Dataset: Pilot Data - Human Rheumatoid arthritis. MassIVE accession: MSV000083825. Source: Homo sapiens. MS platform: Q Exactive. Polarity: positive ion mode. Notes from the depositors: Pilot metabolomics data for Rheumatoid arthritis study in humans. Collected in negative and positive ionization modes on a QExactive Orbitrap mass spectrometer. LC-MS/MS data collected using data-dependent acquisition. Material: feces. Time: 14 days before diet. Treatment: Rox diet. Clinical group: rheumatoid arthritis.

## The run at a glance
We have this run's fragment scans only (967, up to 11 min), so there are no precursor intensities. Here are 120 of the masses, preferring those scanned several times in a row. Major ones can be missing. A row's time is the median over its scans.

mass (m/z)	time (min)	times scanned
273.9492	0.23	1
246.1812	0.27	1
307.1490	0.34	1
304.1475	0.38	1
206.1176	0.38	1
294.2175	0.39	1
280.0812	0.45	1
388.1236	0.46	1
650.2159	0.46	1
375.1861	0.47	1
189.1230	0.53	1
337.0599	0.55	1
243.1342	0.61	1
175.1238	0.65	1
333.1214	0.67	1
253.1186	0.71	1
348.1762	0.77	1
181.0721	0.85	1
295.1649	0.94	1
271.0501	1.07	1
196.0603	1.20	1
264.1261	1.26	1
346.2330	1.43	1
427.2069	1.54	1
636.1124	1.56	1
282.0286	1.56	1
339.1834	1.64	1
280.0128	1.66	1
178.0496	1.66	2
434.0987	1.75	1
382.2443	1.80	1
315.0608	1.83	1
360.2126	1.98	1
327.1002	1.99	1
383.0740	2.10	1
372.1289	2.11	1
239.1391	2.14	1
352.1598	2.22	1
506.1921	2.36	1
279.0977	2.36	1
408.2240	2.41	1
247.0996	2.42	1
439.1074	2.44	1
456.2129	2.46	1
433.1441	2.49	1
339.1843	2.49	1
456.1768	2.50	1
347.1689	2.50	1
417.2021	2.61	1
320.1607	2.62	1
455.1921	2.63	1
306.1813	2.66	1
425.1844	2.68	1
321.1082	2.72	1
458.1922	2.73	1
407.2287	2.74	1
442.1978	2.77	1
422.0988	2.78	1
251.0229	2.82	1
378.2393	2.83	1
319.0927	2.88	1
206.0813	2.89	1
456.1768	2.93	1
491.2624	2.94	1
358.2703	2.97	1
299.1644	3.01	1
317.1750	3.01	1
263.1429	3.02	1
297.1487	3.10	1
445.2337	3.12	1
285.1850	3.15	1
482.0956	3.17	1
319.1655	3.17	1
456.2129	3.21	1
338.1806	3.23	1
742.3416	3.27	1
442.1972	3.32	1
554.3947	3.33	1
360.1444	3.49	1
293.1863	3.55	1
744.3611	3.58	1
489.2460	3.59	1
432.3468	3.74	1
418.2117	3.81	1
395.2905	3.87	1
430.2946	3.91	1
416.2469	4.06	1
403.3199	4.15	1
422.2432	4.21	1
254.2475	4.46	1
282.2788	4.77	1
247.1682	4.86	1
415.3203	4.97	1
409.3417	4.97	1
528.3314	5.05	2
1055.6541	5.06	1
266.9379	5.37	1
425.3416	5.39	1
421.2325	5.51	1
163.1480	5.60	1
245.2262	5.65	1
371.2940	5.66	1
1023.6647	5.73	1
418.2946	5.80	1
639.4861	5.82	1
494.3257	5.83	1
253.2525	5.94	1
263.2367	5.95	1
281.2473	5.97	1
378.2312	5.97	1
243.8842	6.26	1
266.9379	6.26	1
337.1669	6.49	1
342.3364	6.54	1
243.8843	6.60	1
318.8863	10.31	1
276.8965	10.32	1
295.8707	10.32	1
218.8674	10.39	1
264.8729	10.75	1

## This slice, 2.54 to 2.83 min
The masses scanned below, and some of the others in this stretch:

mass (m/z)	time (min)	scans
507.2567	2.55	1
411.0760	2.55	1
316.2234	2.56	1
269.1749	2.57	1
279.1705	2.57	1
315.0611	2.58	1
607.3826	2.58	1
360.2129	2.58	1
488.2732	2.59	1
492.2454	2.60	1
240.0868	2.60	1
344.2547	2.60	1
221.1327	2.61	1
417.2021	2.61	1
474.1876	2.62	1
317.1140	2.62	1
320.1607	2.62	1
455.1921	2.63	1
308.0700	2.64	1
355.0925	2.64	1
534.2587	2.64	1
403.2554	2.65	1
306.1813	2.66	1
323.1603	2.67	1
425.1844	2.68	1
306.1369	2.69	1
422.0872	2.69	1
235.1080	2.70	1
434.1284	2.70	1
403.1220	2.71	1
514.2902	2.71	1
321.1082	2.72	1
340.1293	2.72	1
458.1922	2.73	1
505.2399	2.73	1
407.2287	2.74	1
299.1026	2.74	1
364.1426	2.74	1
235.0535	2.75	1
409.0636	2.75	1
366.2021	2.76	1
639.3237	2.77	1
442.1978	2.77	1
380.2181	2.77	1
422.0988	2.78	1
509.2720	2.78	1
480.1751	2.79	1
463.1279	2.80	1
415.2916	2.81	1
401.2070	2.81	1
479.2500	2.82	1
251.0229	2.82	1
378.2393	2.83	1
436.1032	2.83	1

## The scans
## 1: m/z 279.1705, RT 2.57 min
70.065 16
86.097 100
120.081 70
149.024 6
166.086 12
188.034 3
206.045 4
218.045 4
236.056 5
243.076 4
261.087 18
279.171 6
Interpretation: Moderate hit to H-Leu-Phe-OH, CC(C)CC(N)C(=O)NC(Cc1ccccc1)C(=O)O; C15H22N2O3 as [M+H]+. The formula is firmer than the structure.

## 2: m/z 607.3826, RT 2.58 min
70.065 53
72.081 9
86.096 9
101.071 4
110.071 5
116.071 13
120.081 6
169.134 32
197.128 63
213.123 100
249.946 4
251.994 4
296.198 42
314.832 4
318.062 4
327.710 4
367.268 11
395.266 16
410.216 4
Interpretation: [M+H]+ of C30H50N6O7; a weak lead is CC(C)C(NC(=O)C1CCCN1)C(=O)NC(C(=O)NC(C(=O)N1CCCC1C(=O)N1CCCC1C(=O)O)C(C)C)C(C)C or something close to it. (p = 0.61) Class: Polypeptides.

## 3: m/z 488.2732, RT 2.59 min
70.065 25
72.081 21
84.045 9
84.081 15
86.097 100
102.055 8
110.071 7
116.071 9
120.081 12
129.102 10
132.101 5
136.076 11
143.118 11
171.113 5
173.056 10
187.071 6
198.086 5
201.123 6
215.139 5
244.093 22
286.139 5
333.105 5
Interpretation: Tentative composition C21H38N5O8+. This spectrum alone may not be enough to confirm it. (p = 0.57)

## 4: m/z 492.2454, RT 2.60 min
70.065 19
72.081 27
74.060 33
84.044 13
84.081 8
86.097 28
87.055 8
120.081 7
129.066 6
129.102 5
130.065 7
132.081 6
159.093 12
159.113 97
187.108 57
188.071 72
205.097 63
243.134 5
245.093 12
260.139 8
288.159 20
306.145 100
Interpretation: C23H34N5O7+; most likely C23H33N5O7 as [M+H]+. No structure assigned. (p = 0.99).
Chance of each structure for C23H33N5O7 [M+H]+: 21% CC(C)C(NC(=O)C(N)CO)C(=O)NC(C(=O)NC(Cc1c[nH]c2ccccc12)C(=O)O)C(C)O (in silico) | 79% other

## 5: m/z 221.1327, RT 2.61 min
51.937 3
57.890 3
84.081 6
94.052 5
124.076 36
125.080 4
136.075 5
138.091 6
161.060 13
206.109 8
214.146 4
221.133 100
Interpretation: Low-mass fragments fit 84.081 C5H10N+.

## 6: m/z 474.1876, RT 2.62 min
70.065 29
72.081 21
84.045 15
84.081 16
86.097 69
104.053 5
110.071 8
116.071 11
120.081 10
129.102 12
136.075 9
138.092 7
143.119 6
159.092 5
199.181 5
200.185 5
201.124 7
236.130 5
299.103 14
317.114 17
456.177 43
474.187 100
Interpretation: Candidate ion formulas, none certain: C23H28N3O8+ 0.41. Precursor loses H2O to 456.177. Low-mass fragments fit 86.097 C5H12N+, 84.081 C5H10N+, 84.045 C4H6NO+, 72.081 C4H10N+, 70.065 C4H8N+.

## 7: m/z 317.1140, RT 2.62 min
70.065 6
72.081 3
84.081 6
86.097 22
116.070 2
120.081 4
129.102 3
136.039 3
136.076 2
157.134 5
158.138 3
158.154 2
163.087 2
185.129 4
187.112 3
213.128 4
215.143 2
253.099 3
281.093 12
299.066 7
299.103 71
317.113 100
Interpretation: Candidate ion formulas, none certain: C11H22N2NaO5S+ 0.52; C16H17N2O5+ 0.14. Top candidate: [M+Na]+ of C11H22N2O5S. Precursor loses 2 H2O to 281.093. Low-mass fragments fit 120.081 C8H10N+, 86.097 C5H12N+, 84.081 C5H10N+, 70.065 C4H8N+.

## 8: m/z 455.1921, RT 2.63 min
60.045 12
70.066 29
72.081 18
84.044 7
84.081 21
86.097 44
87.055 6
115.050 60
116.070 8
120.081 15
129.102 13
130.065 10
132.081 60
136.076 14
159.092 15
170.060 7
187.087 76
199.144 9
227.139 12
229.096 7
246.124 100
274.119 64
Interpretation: Likely NC(CO)C(=O)NC(Cc1c[nH]c2ccccc12)C(=O)NC(Cc1ccc(O)cc1)C(=O)O or a close isomer (C23H26N4O6, [M+H]+). (p = 0.77)

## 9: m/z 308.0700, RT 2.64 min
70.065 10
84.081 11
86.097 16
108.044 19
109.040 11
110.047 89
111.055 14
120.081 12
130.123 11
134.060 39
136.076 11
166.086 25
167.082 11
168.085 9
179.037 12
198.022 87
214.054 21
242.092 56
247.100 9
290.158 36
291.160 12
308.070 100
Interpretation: Candidate ion formulas, none certain: C13H14N3O4S+ 0.76. Top candidate: [M+H]+ of C13H13N3O4S. Low-mass fragments fit 120.081 C8H10N+, 111.055 C5H7N2O+, 109.040 C5H5N2O+, 108.044 C6H6NO+, 86.097 C5H12N+.

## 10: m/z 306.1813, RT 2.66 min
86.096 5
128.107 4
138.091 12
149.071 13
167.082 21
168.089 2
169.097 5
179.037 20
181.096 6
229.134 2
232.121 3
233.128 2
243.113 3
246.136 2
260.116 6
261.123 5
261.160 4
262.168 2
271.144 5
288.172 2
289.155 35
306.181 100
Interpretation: Tentative composition C16H24N3O3+. A better scan would help confirm this. (p = 0.81)

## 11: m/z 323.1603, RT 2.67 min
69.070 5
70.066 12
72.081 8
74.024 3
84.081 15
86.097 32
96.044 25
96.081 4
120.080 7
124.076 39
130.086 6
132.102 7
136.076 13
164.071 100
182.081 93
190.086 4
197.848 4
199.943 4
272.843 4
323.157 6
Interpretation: Tentative composition C16H23N2O5+. This ion alone may not settle the call. (p = 0.51)

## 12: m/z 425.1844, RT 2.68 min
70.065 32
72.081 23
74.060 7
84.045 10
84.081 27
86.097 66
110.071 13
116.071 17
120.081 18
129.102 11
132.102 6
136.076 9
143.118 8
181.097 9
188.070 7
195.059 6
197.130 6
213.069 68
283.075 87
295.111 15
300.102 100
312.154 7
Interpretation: Candidate ion formulas, none certain: C19H29N4O5S+ 0.11. Low-mass fragments fit 120.081 C8H10N+, 86.097 C5H12N+, 84.081 C5H10N+, 72.081 C4H10N+, 70.065 C4H8N+.

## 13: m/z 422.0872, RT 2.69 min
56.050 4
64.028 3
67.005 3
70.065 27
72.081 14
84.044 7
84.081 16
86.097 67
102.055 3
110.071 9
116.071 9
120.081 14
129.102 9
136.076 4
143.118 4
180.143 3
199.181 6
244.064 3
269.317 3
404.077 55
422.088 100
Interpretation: Candidate ion formulas, none certain: C20H18ClN3NaO4+ 0.23. Precursor loses H2O to 404.077. Low-mass fragments fit 120.081 C8H10N+, 86.097 C5H12N+, 84.081 C5H10N+, 72.081 C4H10N+, 70.065 C4H8N+.

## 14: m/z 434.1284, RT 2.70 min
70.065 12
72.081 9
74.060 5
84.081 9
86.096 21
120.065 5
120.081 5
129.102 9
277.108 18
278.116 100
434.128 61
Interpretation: Candidate ion formulas, none certain: C22H20N5O3S+ 0.11. Low-mass fragments fit 129.102 C6H13N2O+, 86.096 C5H12N+, 84.081 C5H10N+, 72.081 C4H10N+, 70.065 C4H8N+.

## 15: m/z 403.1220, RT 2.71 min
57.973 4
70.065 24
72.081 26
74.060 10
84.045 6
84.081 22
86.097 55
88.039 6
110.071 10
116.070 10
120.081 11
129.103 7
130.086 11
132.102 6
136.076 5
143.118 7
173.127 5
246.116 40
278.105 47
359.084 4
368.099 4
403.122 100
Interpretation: Candidate ion formulas, none certain: C22H19N4O2S+ 0.42. Low-mass fragments fit 120.081 C8H10N+, 86.097 C5H12N+, 84.081 C5H10N+, 72.081 C4H10N+, 70.065 C4H8N+.

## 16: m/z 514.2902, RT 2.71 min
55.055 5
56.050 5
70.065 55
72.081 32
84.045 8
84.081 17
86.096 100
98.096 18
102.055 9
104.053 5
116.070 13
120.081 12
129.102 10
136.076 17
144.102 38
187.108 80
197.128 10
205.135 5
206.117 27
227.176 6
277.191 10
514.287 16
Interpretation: Candidate ion formulas, none certain: C28H40N3O6+ 0.26. Low-mass fragments fit 144.102 C7H14NO2+, 98.096 C6H12N+, 86.096 C5H12N+, 72.081 C4H10N+, 70.065 C4H8N+.

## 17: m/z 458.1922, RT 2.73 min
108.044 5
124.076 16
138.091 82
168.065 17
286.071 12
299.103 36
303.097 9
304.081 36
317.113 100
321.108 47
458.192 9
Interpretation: Tentative composition C23H28N3O7+. (p = 0.82)

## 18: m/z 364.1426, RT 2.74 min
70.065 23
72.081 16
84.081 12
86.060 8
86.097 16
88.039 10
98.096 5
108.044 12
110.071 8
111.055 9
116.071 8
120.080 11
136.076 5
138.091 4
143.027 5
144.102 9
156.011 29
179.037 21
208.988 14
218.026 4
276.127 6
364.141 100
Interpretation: C18H23ClN3O3+; most likely C18H22ClN3O3 as [M+H]+. No structure assigned. (p = 0.86)

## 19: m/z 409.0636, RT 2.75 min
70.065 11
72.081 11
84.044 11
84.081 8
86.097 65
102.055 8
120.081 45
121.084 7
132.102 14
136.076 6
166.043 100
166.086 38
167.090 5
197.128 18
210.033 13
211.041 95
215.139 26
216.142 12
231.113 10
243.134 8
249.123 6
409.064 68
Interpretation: Candidate ion formulas, none certain: C16H17N4O5S2+ 0.40. Low-mass fragments fit 132.102 C6H14NO2+, 120.081 C8H10N+, 86.097 C5H12N+, 72.081 C4H10N+, 70.065 C4H8N+.

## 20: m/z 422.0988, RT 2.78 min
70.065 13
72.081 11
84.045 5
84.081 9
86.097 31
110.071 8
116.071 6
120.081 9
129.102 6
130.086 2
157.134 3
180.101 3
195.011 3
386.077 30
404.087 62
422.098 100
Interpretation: Candidate ion formulas, none certain: C21H16N3O7+ 0.59; C16H21N3NaO7S+ 0.12. Top candidate: [M+H]+ of C21H15N3O7. Precursor loses 2 H2O to 386.077. Low-mass fragments fit 120.081 C8H10N+, 86.097 C5H12N+, 84.081 C5H10N+, 72.081 C4H10N+, 70.065 C4H8N+.

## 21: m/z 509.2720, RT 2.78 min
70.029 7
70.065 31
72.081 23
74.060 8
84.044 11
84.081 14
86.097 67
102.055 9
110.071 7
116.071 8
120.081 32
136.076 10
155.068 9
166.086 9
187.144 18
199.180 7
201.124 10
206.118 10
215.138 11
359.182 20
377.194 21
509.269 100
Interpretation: Candidate ion formulas, none certain: C23H37N6O7+ 0.13. Low-mass fragments fit 120.081 C8H10N+, 86.097 C5H12N+, 84.081 C5H10N+, 72.081 C4H10N+, 70.065 C4H8N+.

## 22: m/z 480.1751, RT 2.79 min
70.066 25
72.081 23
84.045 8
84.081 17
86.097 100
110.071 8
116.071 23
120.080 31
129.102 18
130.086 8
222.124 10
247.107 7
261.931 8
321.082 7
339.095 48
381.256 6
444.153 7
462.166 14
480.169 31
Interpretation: Tentative composition C23H27N3NaO7+. This ion alone may not settle the call. (p = 0.66)

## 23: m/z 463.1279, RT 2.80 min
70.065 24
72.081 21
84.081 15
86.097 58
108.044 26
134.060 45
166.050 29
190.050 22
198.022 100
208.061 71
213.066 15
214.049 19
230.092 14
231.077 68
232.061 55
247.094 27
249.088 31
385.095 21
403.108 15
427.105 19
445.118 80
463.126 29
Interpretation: C20H23N4O7S+; most likely C20H22N4O7S as [M+H]+. No structure assigned. (p = 0.78)

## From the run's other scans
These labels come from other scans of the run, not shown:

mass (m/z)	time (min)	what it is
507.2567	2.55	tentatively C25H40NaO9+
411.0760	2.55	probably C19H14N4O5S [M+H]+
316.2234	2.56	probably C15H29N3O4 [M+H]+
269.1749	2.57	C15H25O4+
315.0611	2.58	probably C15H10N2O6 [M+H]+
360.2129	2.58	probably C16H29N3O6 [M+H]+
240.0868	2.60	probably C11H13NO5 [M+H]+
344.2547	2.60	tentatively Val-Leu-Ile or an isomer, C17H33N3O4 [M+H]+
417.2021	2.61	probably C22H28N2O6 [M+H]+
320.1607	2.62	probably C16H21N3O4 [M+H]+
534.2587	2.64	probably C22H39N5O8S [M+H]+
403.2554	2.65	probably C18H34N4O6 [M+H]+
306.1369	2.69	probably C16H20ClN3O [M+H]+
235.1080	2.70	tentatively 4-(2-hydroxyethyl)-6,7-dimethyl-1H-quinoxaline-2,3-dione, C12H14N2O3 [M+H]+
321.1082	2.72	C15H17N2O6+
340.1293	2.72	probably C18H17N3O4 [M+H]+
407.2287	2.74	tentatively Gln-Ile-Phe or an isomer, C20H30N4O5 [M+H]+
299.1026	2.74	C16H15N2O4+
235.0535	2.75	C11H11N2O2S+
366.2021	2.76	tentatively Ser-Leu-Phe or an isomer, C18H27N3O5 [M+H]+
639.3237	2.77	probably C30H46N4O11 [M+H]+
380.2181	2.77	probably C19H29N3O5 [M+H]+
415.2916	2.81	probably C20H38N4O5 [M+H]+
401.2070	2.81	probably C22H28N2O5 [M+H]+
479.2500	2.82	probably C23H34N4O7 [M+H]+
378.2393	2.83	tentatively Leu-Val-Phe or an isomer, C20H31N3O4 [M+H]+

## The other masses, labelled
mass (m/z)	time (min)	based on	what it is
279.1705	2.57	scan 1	tentatively H-Leu-Phe-OH or an isomer, C15H22N2O3 [M+H]+
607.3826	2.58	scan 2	tentatively CC(C)C(NC(=O)C1CCCN1)C(=O)NC(C(=O)NC(C(=O)N1CCCC1C(=O)N1CCCC1C(=O)O)C(C)C)C(C)C or an isomer, C30H50N6O7 [M+H]+
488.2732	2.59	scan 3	tentatively C21H38N5O8+
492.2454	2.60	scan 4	probably C23H33N5O7 [M+H]+
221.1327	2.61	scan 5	not assigned
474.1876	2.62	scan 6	not assigned
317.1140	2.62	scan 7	not assigned
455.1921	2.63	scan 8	likely NC(CO)C(=O)NC(Cc1c[nH]c2ccccc12)C(=O)NC(Cc1ccc(O)cc1)C(=O)O or an isomer, C23H26N4O6 [M+H]+
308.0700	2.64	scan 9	not assigned
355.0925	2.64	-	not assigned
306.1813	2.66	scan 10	tentatively C16H24N3O3+
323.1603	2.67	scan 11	tentatively C16H23N2O5+
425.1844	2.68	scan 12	not assigned
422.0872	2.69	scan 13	not assigned
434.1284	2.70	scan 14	not assigned
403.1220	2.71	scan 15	not assigned
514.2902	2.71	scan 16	not assigned
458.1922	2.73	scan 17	tentatively C23H28N3O7+
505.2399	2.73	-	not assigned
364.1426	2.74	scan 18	probably C18H22ClN3O3 [M+H]+
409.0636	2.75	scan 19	not assigned
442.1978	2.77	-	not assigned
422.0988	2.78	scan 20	not assigned
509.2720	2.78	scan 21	not assigned
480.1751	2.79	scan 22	tentatively C23H27N3NaO7+
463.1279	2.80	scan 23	probably C20H22N4O7S [M+H]+
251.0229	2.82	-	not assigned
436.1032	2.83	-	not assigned